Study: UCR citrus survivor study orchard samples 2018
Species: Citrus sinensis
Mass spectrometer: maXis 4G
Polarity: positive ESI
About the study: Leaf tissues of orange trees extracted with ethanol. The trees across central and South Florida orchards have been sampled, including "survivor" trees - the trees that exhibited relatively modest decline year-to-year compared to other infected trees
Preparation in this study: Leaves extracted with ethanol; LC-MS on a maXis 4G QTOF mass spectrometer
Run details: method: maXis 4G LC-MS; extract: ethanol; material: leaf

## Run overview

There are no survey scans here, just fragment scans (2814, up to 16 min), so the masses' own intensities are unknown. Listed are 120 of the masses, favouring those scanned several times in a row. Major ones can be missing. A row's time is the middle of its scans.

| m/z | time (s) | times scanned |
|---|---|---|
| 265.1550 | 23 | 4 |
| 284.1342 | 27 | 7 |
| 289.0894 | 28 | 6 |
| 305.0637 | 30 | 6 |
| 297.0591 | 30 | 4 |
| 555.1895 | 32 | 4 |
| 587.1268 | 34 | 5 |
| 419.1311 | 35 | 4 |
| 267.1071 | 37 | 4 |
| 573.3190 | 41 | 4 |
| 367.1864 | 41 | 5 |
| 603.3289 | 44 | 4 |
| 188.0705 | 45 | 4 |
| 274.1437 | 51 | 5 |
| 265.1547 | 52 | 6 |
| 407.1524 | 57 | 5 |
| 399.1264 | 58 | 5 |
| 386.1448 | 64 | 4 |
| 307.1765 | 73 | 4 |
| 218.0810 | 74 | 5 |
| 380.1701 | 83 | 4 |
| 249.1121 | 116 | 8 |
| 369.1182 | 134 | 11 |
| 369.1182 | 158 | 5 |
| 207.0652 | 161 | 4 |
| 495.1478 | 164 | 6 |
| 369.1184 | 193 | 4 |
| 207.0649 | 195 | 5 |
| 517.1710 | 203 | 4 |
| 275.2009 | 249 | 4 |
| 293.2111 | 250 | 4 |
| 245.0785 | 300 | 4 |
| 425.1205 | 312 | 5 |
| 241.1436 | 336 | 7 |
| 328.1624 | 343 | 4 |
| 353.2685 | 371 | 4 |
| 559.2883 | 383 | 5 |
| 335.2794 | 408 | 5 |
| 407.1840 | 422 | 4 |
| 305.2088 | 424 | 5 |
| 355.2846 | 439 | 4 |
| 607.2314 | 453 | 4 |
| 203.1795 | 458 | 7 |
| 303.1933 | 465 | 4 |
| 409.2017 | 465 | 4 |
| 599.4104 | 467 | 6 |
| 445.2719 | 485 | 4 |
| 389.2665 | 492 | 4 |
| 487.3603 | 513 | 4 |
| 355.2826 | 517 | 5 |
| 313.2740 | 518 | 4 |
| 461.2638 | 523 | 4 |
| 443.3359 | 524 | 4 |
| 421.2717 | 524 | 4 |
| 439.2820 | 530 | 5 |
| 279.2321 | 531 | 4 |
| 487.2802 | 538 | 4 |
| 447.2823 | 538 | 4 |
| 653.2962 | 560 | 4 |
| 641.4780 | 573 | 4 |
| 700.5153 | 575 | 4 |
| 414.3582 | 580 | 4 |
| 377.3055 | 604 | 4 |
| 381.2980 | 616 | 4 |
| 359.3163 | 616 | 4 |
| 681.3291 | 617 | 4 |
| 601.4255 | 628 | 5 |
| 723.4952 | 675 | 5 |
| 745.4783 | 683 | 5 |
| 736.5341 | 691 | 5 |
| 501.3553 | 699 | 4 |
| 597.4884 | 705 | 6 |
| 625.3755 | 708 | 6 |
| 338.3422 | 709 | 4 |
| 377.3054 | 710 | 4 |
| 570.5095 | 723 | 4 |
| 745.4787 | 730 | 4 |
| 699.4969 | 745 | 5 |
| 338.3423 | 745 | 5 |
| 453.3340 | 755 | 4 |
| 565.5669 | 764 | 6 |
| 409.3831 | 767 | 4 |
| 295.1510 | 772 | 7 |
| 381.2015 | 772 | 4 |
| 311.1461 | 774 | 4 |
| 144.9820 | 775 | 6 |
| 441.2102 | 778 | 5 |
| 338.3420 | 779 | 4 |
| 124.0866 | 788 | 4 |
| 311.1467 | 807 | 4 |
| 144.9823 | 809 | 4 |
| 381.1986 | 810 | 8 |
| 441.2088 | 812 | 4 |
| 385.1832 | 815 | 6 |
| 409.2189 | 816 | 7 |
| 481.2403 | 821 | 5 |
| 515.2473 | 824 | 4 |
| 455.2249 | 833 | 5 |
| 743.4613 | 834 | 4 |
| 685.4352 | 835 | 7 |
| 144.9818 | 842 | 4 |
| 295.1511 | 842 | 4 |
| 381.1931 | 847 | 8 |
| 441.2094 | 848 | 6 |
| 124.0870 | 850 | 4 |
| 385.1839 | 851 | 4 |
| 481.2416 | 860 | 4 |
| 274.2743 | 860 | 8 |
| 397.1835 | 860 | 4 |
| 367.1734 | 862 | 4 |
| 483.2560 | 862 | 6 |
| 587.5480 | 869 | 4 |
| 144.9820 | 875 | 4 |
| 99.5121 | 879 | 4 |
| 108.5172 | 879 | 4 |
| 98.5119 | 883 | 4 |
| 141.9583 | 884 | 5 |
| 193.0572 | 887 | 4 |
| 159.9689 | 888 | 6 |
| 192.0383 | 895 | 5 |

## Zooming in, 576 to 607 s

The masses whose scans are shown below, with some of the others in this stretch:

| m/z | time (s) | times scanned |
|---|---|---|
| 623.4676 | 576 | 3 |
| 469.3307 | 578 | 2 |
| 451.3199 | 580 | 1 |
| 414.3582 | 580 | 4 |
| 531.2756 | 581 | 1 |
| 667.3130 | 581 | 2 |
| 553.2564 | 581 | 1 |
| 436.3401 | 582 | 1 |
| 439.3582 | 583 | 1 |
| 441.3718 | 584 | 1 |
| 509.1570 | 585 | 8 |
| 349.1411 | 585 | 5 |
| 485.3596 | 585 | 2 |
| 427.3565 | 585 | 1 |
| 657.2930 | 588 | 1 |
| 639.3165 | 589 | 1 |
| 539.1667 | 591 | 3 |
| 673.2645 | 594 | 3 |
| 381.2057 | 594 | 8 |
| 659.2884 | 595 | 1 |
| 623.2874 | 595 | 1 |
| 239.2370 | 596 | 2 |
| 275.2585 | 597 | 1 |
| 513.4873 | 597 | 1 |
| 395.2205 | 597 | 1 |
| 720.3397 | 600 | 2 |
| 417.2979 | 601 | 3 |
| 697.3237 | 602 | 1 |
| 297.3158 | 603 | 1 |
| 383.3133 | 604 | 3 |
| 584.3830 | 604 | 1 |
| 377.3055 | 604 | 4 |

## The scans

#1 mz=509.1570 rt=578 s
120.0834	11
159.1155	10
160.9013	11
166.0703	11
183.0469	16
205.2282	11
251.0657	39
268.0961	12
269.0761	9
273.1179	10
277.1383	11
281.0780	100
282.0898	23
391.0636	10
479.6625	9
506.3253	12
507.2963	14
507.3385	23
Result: Composition C29H26NaO7+; not identified further. A better scan would help confirm this.

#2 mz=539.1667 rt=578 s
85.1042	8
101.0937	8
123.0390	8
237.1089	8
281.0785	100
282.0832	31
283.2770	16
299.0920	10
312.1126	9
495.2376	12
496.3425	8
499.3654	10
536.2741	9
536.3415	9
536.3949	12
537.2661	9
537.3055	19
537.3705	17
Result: Best ion formula, uncertain: C30H28NaO8+. (p = 0.79)

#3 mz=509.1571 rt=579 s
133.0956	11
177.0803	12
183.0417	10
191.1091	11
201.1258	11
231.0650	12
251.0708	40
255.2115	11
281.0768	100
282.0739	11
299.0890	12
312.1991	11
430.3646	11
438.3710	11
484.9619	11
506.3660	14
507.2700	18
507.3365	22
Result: Ion C29H26NaO7+, likely [M+Na]+ of C29H26O7; structure open. A better scan would help confirm this. (p = 0.86)

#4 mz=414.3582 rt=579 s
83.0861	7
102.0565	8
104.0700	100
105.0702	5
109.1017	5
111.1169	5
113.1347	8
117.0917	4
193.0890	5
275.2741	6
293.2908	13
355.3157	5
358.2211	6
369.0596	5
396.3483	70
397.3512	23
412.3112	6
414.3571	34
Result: Composition C24H48NO4+; not identified further. A better scan would help confirm this. (p = 0.96)

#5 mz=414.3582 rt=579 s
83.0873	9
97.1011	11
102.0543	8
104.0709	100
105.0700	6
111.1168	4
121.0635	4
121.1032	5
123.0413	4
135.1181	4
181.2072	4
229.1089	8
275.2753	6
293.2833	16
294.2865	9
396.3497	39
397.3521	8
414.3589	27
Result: Best ion formula, uncertain: C24H48NO4+. A better scan would help confirm this. (p = 0.81)

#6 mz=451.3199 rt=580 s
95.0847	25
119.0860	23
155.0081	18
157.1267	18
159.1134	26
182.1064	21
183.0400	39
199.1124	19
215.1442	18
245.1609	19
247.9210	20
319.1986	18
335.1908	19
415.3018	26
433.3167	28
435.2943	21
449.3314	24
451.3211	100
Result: Best ion formula, uncertain: C30H43O3+. Possibly formed in the source. Some main peaks are unassigned, so the spectrum may be mixed.

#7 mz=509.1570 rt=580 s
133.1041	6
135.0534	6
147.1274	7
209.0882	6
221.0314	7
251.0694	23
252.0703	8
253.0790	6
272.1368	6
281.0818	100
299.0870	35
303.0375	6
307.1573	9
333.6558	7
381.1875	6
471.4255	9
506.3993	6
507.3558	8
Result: Composition C29H26NaO7+; not identified further. A better scan would help confirm this.

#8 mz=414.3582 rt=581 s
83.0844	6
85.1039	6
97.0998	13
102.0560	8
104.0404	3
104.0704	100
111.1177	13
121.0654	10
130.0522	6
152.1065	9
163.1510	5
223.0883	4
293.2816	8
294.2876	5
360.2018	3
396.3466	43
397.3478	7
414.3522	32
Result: Composition C24H48NO4+; not identified further. A better scan would help confirm this. (p = 0.96)

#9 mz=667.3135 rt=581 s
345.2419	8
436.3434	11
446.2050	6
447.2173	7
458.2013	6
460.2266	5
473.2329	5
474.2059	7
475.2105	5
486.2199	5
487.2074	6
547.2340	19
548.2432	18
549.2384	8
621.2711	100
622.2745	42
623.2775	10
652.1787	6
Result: Best ion formula, uncertain: C38H43N4O7+. (p = 0.63). Class: Tetrapyrroles and derivatives.
Ranked candidates for C38H42N4O7 [M+H]+:
  CCOC(=O)CC(O)=c1c(C)c2[nH]c1=CC1=NC(=CC3=NC(=CC4=NC(=C2)C(C)=C4CCC(=O)OC)C(CCC(=O)OC)=C3C)C(C)=C1C (7%)
  COC(=O)CCC1=C(C)C2=NC1=CC1=NC(=Cc3[nH]c(c(=C(C)O)c3C)=CC3=NC(=C2)C(CCC(=O)OC)=C3C)C(C)=C1CCC(=O)OC (5%)
  C=Cc1c2[nH]c(c1C)C=C1N=C(C(=C(O)C(=O)OC)C3=NC(=CC4=NC(=C2)C(C)=C4CC)C(C)=C3C(=O)OC)C(CCC(=O)OCC)C1C (3%)
  something else (85%)

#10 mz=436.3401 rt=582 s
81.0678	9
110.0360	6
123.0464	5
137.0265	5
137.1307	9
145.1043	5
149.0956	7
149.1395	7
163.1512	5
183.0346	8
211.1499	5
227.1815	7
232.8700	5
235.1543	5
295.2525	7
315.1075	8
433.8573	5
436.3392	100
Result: Composition C24H47NNaO4+; not identified further. Another ion of the same compound would help confirm this.

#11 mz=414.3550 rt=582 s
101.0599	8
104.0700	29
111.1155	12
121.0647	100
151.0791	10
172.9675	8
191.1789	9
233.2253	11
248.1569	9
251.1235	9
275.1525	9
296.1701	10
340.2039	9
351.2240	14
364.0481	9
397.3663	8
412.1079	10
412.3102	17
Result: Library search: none. No confident formula. Small ions: 121.0647 C8H9O+, 104.0700 C4H10NO2+, 101.0599 C5H9O2+.

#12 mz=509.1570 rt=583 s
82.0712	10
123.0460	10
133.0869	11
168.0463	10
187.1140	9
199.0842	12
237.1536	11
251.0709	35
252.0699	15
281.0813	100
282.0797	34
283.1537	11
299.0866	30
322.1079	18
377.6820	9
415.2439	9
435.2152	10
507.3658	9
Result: Composition C29H26NaO7+; not identified further. A better scan would help confirm this.

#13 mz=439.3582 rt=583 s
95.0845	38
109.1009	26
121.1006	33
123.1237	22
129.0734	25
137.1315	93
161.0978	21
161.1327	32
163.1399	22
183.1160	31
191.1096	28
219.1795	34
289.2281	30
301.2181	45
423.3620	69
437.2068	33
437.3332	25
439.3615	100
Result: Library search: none. No confident formula. Small ions: 161.1327 C12H17+, 121.1006 C9H13+, 109.1009 C8H13+.

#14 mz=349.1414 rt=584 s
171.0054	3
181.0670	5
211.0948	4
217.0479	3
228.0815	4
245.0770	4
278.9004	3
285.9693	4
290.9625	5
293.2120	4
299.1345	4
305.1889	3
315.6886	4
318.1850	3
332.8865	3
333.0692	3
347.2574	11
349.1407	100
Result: Best ion formula, uncertain: C20H22NaO4+. A better scan would help confirm this.

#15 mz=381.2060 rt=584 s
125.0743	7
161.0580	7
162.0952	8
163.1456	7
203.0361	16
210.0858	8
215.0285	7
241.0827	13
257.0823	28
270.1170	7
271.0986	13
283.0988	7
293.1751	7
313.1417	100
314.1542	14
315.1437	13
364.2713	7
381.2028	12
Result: Fragment formulas: 313.1417 C19H21O4+, 293.1751 C17H25O4+. Best ion formula, uncertain: C24H29O4+. (p = 0.63)

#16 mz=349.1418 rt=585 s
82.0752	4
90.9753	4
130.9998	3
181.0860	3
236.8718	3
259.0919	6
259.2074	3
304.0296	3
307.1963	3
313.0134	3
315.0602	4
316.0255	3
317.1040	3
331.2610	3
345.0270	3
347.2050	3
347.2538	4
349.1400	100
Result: Best ion formula, uncertain: C20H22NaO4+. A better scan would help confirm this.

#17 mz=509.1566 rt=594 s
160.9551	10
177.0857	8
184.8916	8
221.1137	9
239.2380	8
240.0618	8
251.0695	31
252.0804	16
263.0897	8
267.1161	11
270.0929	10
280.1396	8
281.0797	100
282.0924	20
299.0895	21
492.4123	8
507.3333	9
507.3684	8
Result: Ion C29H26NaO7+, likely [M+Na]+ of C29H26O7; structure open. A better scan would help confirm this. (p = 0.85)

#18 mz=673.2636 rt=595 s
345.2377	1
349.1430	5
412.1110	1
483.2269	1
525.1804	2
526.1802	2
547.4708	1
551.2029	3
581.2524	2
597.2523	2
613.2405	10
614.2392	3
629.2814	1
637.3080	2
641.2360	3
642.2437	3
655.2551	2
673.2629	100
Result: Best ion formula, uncertain: C36H42NaO11+. A better scan would help confirm this. (p = 0.79)

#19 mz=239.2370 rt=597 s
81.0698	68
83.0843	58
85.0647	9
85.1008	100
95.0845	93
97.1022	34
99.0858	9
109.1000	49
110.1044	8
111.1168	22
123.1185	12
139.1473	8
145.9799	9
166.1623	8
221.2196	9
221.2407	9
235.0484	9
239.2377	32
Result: Ion C16H31O+, likely [M+H-H2O]+ of C16H32O2; structure open. (p = 0.85). Class: Fatty Acyls. A better scan would help confirm this.
Ranked candidates for C16H32O2 [M+H-H2O]+:
  Palmitic acid, CCCCCCCCCCCCCCCC(=O)O (42%)
  2,3-dimethyltetradecanoic acid, CCCCCCCCCCCC(C)C(C)C(=O)O (3%)
  something else (55%)

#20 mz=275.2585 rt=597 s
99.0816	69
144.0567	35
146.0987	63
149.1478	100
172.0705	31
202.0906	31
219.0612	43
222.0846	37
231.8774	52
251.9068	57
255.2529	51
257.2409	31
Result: Best ion formula, uncertain: C16H35O3+. Another ion of the same compound would help confirm this.

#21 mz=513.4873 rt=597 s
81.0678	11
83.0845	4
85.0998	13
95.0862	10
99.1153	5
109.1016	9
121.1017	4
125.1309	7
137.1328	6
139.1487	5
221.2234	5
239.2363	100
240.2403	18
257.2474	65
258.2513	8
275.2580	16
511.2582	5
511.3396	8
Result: Elutes with scan 19, and the two masses fit one molecule, C16H32O2, as [M+H-H2O]+ there and [2M+H]+ here. The ion is then C32H65O4+.

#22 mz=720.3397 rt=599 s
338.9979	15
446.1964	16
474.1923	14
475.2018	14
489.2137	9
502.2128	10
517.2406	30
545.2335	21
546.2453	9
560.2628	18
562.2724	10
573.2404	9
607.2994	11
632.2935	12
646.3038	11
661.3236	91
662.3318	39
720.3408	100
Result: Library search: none. No confident formula.

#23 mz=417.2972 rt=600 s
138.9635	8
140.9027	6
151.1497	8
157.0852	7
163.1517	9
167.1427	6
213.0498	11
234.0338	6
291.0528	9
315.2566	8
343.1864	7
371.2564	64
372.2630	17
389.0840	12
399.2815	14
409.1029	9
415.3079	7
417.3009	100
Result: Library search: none. No confident formula. Small ions: 167.1427 C11H19O+.

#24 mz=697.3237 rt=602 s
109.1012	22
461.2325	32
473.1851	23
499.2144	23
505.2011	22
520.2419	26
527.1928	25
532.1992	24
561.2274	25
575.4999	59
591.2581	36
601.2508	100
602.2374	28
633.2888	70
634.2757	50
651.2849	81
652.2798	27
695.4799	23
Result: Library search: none. No confident formula. Small ions: 109.1012 C8H13+.

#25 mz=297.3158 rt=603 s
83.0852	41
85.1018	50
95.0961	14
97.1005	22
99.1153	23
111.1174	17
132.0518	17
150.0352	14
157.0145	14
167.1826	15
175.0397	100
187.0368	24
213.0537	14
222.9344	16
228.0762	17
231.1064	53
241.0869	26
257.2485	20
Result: Composition C20H41O+; not identified further. A better scan would help confirm this. Some main peaks are unassigned, so the spectrum may be mixed.

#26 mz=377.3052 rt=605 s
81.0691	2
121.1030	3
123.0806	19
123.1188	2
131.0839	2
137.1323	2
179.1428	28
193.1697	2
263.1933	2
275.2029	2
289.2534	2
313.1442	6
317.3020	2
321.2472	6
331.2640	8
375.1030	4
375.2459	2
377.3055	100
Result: Ion C24H41O3+, likely [M+H]+ of C24H40O3; structure open. (p = 0.81).
Ranked candidates for C24H40O3 [M+H]+:
  COCCOC(CCC1(C)CCCC1)Oc1ccc(CCC(C)(C)C)cc1 (8%)
  CCCCCc1oc(CCCCCCCCC=CC(=O)OCC)c(C)c1C (4%)
  something else (88%)

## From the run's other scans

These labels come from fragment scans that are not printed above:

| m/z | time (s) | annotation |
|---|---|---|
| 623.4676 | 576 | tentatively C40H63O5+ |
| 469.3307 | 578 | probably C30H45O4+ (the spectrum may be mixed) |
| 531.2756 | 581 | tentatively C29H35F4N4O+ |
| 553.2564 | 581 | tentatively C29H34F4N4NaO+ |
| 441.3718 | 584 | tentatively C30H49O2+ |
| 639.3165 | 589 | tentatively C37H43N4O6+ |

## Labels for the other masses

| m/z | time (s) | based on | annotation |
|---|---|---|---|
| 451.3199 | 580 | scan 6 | tentatively C30H43O3+ (the spectrum may be mixed) |
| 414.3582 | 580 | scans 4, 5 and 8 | probably C24H48NO4+ |
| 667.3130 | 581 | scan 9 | tentatively C38H43N4O7+ |
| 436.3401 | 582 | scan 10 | probably C24H47NNaO4+ |
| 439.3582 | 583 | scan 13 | not assigned |
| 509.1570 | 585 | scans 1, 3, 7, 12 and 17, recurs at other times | probably C29H26O7 [M+Na]+ (perhaps background, or a peak's tail) |
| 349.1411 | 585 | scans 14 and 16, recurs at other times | tentatively C20H22NaO4+ (perhaps background, or a peak's tail) |
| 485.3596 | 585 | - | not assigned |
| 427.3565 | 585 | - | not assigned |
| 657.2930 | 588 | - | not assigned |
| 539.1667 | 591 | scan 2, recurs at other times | tentatively C30H28NaO8+ (perhaps background, or a peak's tail) |
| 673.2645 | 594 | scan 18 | tentatively C36H42NaO11+ |
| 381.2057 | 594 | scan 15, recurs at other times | tentatively C24H29O4+ (perhaps background, or a peak's tail) |
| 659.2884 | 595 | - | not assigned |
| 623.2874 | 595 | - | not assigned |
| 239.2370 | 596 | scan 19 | probably C16H32O2 [M+H-H2O]+ |
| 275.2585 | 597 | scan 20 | tentatively C16H35O3+ |
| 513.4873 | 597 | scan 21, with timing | probably [2M+H]+ of the molecule that gives 239.2370 (C16H32O2) |
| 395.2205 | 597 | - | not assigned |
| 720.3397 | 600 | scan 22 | not assigned |
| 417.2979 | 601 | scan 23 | not assigned |
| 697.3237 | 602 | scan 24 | not assigned |
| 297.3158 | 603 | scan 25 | probably C20H41O+ (the spectrum may be mixed) |
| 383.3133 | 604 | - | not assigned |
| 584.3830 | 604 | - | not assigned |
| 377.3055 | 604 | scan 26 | probably C24H40O3 [M+H]+ |

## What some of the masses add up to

- At 596 s, 2 masses probably come from one molecule, C16H32O2: 239.2370 [M+H-H2O]+ and 513.4873 [2M+H]+.